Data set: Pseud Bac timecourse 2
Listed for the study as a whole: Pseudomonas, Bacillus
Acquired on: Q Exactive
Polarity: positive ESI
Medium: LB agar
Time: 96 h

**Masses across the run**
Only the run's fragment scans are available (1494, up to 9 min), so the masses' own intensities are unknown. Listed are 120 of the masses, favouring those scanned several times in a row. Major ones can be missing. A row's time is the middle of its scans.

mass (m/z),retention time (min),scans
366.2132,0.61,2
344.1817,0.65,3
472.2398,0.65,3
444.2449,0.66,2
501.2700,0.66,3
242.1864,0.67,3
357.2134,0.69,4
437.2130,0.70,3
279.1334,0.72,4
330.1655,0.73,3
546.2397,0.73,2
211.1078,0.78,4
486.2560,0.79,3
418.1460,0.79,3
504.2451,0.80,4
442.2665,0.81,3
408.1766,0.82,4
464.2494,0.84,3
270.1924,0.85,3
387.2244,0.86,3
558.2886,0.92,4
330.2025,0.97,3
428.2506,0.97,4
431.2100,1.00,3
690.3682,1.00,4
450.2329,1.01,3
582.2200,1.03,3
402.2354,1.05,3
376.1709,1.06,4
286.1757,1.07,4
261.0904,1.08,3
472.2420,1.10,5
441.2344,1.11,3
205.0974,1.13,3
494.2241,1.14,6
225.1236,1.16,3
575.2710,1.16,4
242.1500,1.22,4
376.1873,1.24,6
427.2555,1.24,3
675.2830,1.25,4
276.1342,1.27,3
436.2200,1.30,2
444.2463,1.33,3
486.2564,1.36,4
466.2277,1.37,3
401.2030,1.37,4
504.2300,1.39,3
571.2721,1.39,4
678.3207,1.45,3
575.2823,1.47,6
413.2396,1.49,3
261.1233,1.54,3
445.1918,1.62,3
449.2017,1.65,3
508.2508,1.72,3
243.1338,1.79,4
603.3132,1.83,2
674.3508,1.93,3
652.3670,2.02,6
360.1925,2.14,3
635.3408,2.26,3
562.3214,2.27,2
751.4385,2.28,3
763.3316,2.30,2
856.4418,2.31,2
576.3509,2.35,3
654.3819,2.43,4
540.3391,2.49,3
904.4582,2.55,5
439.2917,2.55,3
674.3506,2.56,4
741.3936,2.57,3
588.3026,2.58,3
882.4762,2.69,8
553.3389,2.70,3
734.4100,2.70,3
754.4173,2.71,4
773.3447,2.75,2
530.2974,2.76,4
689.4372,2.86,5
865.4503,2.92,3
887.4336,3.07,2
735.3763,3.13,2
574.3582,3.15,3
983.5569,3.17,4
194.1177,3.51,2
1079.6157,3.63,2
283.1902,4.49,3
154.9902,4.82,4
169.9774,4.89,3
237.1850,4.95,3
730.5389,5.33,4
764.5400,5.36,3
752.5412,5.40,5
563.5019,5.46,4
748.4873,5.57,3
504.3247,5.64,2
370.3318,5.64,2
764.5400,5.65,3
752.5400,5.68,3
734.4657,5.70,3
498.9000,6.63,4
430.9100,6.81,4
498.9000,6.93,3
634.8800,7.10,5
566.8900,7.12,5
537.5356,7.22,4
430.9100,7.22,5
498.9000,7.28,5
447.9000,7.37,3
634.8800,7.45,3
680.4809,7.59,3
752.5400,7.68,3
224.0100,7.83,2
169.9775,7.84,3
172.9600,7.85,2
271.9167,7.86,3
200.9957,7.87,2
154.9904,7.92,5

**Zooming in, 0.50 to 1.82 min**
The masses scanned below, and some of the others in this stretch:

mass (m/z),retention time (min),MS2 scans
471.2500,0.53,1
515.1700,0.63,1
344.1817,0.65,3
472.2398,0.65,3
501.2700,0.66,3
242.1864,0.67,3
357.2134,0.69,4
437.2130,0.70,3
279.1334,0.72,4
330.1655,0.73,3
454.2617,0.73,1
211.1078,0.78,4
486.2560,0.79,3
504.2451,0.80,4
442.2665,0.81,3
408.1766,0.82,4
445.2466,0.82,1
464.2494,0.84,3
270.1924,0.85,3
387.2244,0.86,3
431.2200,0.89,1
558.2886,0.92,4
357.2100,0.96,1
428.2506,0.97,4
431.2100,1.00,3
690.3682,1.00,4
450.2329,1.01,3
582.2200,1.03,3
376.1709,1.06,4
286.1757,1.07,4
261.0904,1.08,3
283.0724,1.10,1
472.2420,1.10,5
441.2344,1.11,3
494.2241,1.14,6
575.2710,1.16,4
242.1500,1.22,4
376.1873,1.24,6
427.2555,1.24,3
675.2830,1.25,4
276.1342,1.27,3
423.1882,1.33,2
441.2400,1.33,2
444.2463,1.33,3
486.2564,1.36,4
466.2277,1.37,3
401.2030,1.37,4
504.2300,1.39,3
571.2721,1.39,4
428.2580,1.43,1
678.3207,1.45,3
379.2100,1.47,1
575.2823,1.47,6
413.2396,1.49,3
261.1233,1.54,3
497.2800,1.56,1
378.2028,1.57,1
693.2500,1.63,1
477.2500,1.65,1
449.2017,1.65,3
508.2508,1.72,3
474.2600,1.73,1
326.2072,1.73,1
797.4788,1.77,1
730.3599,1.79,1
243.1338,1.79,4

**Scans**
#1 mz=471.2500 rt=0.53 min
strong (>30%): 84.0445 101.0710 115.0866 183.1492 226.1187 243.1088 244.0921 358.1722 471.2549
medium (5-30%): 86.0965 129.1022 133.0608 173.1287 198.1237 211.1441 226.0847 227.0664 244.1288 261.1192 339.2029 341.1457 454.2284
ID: Fragments with one fitting formula: 129.1022 C6H13N2O+, 115.0866 C5H11N2O+, 101.0710 C4H9N2O+, 86.0965 C5H12N+, 84.0445 C4H6NO+. Possible markers: 86.0965 (leucine or isoleucine immonium), 84.0445 (glutamate or glutamine fragment). Formula: undetermined. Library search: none.

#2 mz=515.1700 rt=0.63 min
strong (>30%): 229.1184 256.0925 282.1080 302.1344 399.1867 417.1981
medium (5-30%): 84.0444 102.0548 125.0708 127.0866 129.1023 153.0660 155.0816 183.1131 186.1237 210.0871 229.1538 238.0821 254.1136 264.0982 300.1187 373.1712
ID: Fragments with one fitting formula: 155.0816 C7H11N2O2+, 153.0660 C7H9N2O2+, 129.1023 C6H13N2O+, 102.0548 C4H8NO2+, 84.0444 C4H6NO+. Formula: undetermined. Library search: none.

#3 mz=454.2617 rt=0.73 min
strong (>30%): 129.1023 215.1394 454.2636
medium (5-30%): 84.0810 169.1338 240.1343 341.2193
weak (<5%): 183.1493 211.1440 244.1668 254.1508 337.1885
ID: Fragments with one fitting formula: 169.1338 C9H17N2O+, 129.1023 C6H13N2O+, 84.0810 C5H10N+. Formula: undetermined. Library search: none.

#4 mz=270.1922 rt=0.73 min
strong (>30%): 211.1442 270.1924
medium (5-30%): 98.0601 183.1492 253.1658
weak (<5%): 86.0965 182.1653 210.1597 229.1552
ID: Precursor loses NH3 to 253.1658. Assigned ions: 211.1442 C11H19N2O2+, 183.1492 C10H19N2O+. [M+H]+ of C12H23N5O2; a weak lead is cyclo(L-Leu-Arg), CC(C)CC1NC(=O)C(CCCNC(=N)N)NC1=O or something close to it. Estimated probability 0.51. Likely class: Carboxylic acids and derivatives.
Structure candidates for C12H23N5O2 [M+H]+, most likely first:
cyclo(L-Leu-Arg), CC(C)CC1NC(=O)C(CCCNC(=N)N)NC1=O 36%
CCC(C)C1NC(=O)C(CCCNC(=N)N)NC1=O (in silico) 8%
other 56%

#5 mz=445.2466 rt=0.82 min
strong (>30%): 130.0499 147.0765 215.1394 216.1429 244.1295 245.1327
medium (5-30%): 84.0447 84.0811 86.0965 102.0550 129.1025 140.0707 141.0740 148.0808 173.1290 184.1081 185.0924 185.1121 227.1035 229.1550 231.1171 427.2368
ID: Fragments with one fitting formula: 173.1290 C8H17N2O2+, 147.0765 C5H11N2O3+, 130.0499 C5H8NO3+, 102.0550 C4H8NO2+, 84.0447 C4H6NO+. Possible markers: 84.0447 (glutamate or glutamine fragment). Formula: undetermined. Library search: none.

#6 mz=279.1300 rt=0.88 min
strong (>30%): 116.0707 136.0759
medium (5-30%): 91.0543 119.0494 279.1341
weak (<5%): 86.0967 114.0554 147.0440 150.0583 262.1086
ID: Fragments with one fitting formula: 136.0759 C8H10NO+, 116.0707 C5H10NO2+, 91.0543 C7H7+. Possible markers: 136.0759 (tyrosine immonium). Tentative formulas, best first: C9H19N4O6+ 0.80. Top candidate: [M+H]+ of C9H18N4O6. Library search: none.

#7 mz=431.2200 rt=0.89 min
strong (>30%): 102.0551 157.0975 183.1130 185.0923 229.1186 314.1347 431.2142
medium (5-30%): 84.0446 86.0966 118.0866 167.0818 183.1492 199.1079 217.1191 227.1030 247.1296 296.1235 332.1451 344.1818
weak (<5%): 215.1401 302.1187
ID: Fragments with one fitting formula: 157.0975 C7H13N2O2+, 118.0866 C5H12NO2+, 102.0551 C4H8NO2+, 86.0966 C5H12N+, 84.0446 C4H6NO+. Formula: undetermined. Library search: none.

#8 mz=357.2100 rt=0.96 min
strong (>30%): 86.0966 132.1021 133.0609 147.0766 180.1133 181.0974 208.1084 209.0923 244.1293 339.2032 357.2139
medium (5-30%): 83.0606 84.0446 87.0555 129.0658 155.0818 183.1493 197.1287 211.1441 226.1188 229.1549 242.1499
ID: Fragments with one fitting formula: 147.0766 C5H11N2O3+, 132.1021 C6H14NO2+, 86.0966 C5H12N+, 84.0446 C4H6NO+, 83.0606 C4H7N2+. Possible markers: 86.0966 (leucine or isoleucine immonium), 84.0446 (glutamate or glutamine fragment). Formula: undetermined. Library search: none.

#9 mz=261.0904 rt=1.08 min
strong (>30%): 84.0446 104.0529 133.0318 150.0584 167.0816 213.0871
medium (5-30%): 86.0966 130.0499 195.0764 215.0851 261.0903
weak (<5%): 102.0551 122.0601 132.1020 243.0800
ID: Fragment formulas: 213.0871 C9H13N2O4+, 167.0816 C8H11N2O2+, 150.0584 C5H12NO2S+, 84.0446 C4H6NO+. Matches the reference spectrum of PyroGlu-Met. Formula C10H16N2O4S, ion [M+H]+, structure CSCCC(NC(=O)C1CCC(=O)N1)C(=O)O.

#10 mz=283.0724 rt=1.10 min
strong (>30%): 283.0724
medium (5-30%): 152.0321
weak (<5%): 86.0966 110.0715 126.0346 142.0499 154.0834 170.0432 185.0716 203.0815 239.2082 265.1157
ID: Appears at about the same time as scan 9, and together they fit one molecule, C10H16N2O4S, as [M+H]+ there and [M+Na]+ here. Fragments: 185.0716 C6H14N2NaOS+, 154.0834 C6H13NNaO2+, 152.0321 C5H7NNaO3+. [M+Na]+ of C10H16N2O4S; a weak lead is PyroGlu-Met, CSCCC(NC(=O)C1CCC(=O)N1)C(=O)O or something close to it. Estimated probability 0.64.
Structure candidates for C10H16N2O4S [M+Na]+, most likely first:
PyroGlu-Met, CSCCC(NC(=O)C1CCC(=O)N1)C(=O)O 20%
other 80%

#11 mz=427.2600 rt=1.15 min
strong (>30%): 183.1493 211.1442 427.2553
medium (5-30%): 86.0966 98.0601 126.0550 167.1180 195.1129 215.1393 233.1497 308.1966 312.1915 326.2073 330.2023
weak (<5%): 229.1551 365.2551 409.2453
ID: Fragments with one fitting formula: 167.1180 C9H15N2O+, 126.0550 C6H8NO2+, 98.0601 C5H8NO+, 86.0966 C5H12N+. Possible markers: 86.0966 (leucine or isoleucine immonium). Tentative formulas, best first: C25H35N2O4+ 0.13. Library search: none.

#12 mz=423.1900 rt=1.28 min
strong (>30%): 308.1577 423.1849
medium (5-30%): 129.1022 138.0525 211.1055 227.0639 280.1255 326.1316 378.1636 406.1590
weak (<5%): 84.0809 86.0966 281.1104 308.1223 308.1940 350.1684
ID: Fragments with one fitting formula: 129.1022 C6H13N2O+, 86.0966 C5H12N+, 84.0809 C5H10N+. Formula: undetermined. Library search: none.

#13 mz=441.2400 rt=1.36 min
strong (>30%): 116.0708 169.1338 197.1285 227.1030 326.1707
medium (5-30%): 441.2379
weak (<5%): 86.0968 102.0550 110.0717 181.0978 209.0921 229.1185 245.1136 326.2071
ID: Fragments with one fitting formula: 169.1338 C9H17N2O+, 116.0708 C5H10NO2+. Formula: undetermined. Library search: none.

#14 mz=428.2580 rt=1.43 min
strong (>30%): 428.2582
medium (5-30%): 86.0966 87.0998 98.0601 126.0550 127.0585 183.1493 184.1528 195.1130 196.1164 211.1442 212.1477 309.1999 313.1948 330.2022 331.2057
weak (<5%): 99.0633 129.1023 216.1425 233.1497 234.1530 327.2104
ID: Fragments with one fitting formula: 129.1023 C6H13N2O+, 126.0550 C6H8NO2+, 98.0601 C5H8NO+, 86.0966 C5H12N+. Possible markers: 86.0966 (leucine or isoleucine immonium). Formula: undetermined. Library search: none.

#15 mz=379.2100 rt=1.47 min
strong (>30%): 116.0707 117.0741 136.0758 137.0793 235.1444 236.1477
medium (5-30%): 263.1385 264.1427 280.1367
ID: Fragments with one fitting formula: 136.0758 C8H10NO+, 116.0707 C5H10NO2+. Possible markers: 136.0758 (tyrosine immonium). Formula: undetermined. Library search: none.

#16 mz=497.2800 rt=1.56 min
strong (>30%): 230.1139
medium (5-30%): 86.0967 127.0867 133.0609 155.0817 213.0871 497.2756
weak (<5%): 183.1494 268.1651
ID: Fragments with one fitting formula: 155.0817 C7H11N2O2+, 127.0867 C6H11N2O+, 86.0967 C5H12N+. Formula: undetermined. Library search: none.

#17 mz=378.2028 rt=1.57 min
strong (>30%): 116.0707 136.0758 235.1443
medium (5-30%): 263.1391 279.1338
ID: Peaks explained: 235.1443 C13H19N2O2+, 136.0758 C8H10NO+, 116.0707 C5H10NO2+. Likely formula C19H27N3O5 ([M+H]+, ion C19H28N3O5+). Estimated probability 0.98.
Structure candidates for C19H27N3O5 [M+H]+, most likely first:
Val-Tyr-Pro, CC(C)C(N)C(=O)NC(Cc1ccc(O)cc1)C(=O)N1CCCC1C(=O)O 27%
Tyr-Val-Pro, CC(C)C(NC(=O)C(N)Cc1ccc(O)cc1)C(=O)N1CCCC1C(=O)O 20%
other 53%

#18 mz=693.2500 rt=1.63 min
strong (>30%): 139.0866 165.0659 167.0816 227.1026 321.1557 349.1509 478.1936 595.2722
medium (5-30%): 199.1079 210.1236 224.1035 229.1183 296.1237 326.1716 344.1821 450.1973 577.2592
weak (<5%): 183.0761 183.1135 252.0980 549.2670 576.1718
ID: Precursor loses H3PO4 to 595.2722. Assigned ions: 595.2722 C26H39N6O10+, 210.1236 C10H16N3O2+, 199.1079 C9H15N2O3+. Best ion formula, uncertain: C26H42N6O14P+. Estimated probability 0.55.
Structure candidates for C26H41N6O14P [M+H]+, most likely first:
CC(NC(=O)C1CCC(=O)N1)C(=O)NC(COP(=O)(O)O)C(=O)N1CCCC1C(=O)NC(CCC(=O)O)C(=O)NC(C(=O)O)C(C)C (in silico) 13%
other 87%

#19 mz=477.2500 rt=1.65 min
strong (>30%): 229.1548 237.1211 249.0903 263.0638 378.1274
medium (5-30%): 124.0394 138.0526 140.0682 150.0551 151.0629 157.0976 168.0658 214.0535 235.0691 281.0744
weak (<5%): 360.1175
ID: Fragments with one fitting formula: 168.0658 C8H10NO3+, 157.0976 C7H13N2O2+, 124.0394 C6H6NO2+. Formula: undetermined. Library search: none.

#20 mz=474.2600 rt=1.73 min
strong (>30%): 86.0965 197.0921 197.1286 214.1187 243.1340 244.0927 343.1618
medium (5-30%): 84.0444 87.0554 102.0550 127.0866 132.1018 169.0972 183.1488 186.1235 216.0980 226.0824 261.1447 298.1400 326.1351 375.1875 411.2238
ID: Fragments with one fitting formula: 169.0972 C8H13N2O2+, 132.1018 C6H14NO2+, 102.0550 C4H8NO2+, 87.0554 C3H7N2O+, 86.0965 C5H12N+. Possible markers: 86.0965 (leucine or isoleucine immonium). Tentative formulas, best first: C25H36N3O6+ 0.25. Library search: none.

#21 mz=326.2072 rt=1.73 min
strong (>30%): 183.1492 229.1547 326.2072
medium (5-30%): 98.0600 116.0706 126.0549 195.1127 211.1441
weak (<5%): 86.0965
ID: Fragments: 229.1547 C11H21N2O3+, 211.1441 C11H19N2O2+, 183.1492 C10H19N2O+, 126.0549 C6H8NO2+, 116.0706 C5H10NO2+, 98.0600 C5H8NO+. Likely formula C16H27N3O4 ([M+H]+, ion C16H28N3O4+). Estimated probability 0.99.
Structure candidates for C16H27N3O4 [M+H]+, most likely first:
Pro-Ile-Pro, CCC(C)C(NC(=O)C1CCCN1)C(=O)N1CCCC1C(=O)O 20%
Pro-Pro-Ile, CCC(C)C(NC(=O)C1CCCN1C(=O)C1CCCN1)C(=O)O 11%
Pro-Leu-Pro, CC(C)CC(NC(=O)C1CCCN1)C(=O)N1CCCC1C(=O)O 8%
Pro-Pro-Leu, CC(C)CC(NC(=O)C1CCCN1C(=O)C1CCCN1)C(=O)O 5%
other 56%

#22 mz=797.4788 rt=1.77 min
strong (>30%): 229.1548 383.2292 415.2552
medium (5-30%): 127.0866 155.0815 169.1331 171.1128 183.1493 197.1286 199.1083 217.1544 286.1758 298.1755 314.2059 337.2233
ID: Fragments with one fitting formula: 171.1128 C8H15N2O2+, 155.0815 C7H11N2O2+, 127.0866 C6H11N2O+. Formula: undetermined. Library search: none.

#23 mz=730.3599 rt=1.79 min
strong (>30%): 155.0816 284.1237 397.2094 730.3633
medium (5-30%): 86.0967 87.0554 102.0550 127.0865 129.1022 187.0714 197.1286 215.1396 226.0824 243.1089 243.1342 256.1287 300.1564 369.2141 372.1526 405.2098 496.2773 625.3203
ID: Fragments with one fitting formula: 155.0816 C7H11N2O2+, 129.1022 C6H13N2O+, 127.0865 C6H11N2O+, 87.0554 C3H7N2O+, 86.0967 C5H12N+. Possible markers: 86.0967 (leucine or isoleucine immonium). Formula: undetermined. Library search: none.

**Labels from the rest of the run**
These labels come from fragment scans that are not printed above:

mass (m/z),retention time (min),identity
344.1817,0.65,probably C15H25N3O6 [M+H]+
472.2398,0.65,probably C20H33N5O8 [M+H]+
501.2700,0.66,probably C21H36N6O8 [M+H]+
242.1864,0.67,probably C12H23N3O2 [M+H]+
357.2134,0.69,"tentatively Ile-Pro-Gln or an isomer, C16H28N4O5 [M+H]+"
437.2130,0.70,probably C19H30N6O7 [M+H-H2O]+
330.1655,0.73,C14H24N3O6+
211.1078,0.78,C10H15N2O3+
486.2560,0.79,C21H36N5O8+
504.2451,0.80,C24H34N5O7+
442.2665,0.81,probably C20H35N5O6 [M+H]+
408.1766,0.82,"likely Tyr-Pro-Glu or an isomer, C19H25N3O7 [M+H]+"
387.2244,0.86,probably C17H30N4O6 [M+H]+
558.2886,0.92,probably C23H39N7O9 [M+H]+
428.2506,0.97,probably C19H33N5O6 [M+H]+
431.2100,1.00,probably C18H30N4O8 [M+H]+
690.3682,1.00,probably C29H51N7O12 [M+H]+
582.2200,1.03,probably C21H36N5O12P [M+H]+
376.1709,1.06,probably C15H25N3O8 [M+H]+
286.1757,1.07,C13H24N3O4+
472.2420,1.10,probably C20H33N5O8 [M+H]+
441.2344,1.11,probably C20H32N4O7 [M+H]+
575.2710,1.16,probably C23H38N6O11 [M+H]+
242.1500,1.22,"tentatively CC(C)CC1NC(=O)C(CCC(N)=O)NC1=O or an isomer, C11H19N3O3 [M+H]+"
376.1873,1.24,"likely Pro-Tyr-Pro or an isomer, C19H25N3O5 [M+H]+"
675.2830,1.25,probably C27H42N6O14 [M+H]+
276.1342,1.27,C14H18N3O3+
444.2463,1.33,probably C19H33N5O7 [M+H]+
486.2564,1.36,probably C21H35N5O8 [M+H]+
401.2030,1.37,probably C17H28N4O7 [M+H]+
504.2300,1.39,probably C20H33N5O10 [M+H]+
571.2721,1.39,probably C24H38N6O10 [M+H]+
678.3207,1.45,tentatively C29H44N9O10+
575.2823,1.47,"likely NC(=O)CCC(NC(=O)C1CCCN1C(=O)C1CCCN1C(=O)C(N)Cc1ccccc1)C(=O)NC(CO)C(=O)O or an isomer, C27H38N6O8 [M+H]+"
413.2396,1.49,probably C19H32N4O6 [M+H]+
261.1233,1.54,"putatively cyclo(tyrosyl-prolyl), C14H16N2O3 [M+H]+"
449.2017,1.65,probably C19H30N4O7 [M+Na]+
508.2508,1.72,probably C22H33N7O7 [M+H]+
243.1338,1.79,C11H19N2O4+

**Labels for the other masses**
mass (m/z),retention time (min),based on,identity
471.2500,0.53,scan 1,unassigned
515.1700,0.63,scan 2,unassigned
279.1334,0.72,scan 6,unassigned
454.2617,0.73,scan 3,unassigned
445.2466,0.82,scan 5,unassigned
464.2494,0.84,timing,probably [M+Na]+ of the molecule that gives 442.2665 (C20H35N5O6)
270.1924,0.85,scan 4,"tentatively cyclo(L-Leu-Arg) or an isomer, C12H23N5O2 [M+H]+"
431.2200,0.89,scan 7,unassigned
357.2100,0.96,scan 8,unassigned
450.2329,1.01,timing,probably [M+Na]+ of the molecule that gives 428.2506 (C19H33N5O6)
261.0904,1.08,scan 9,"putatively PyroGlu-Met, C10H16N2O4S [M+H]+"
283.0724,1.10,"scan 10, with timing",probably [M+Na]+ of the molecule that gives 261.0904 (putatively PyroGlu-Met)
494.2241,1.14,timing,probably [M+Na]+ of the molecule that gives 472.2420 (C20H33N5O8)
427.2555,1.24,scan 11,unassigned
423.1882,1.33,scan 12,unassigned
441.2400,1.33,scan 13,unassigned
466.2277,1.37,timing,probably [M+Na]+ of the molecule that gives 444.2463 (C19H33N5O7)
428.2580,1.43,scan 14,unassigned
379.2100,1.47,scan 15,unassigned
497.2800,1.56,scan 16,unassigned
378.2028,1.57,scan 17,probably C19H27N3O5 [M+H]+
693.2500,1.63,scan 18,tentatively C26H42N6O14P+
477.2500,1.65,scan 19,unassigned
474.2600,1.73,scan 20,unassigned
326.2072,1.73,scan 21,probably C16H27N3O4 [M+H]+
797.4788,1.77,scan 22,unassigned
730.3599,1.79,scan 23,unassigned

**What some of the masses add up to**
- At 0.81 min, 2 masses probably come from one molecule, C20H35N5O6: 442.2665 [M+H]+ and 464.2494 [M+Na]+.
- At 0.97 min, 2 masses probably come from one molecule, C19H33N5O6: 428.2506 [M+H]+ and 450.2329 [M+Na]+.
- At 1.08 min, 2 masses probably come from one molecule, putatively PyroGlu-Met (C10H16N2O4S): 261.0904 [M+H]+ and 283.0724 [M+Na]+.
- At 1.10 min, 2 masses probably come from one molecule, C20H33N5O8: 472.2420 [M+H]+ and 494.2241 [M+Na]+.
- At 1.33 min, 2 masses probably come from one molecule, C19H33N5O7: 444.2463 [M+H]+ and 466.2277 [M+Na]+.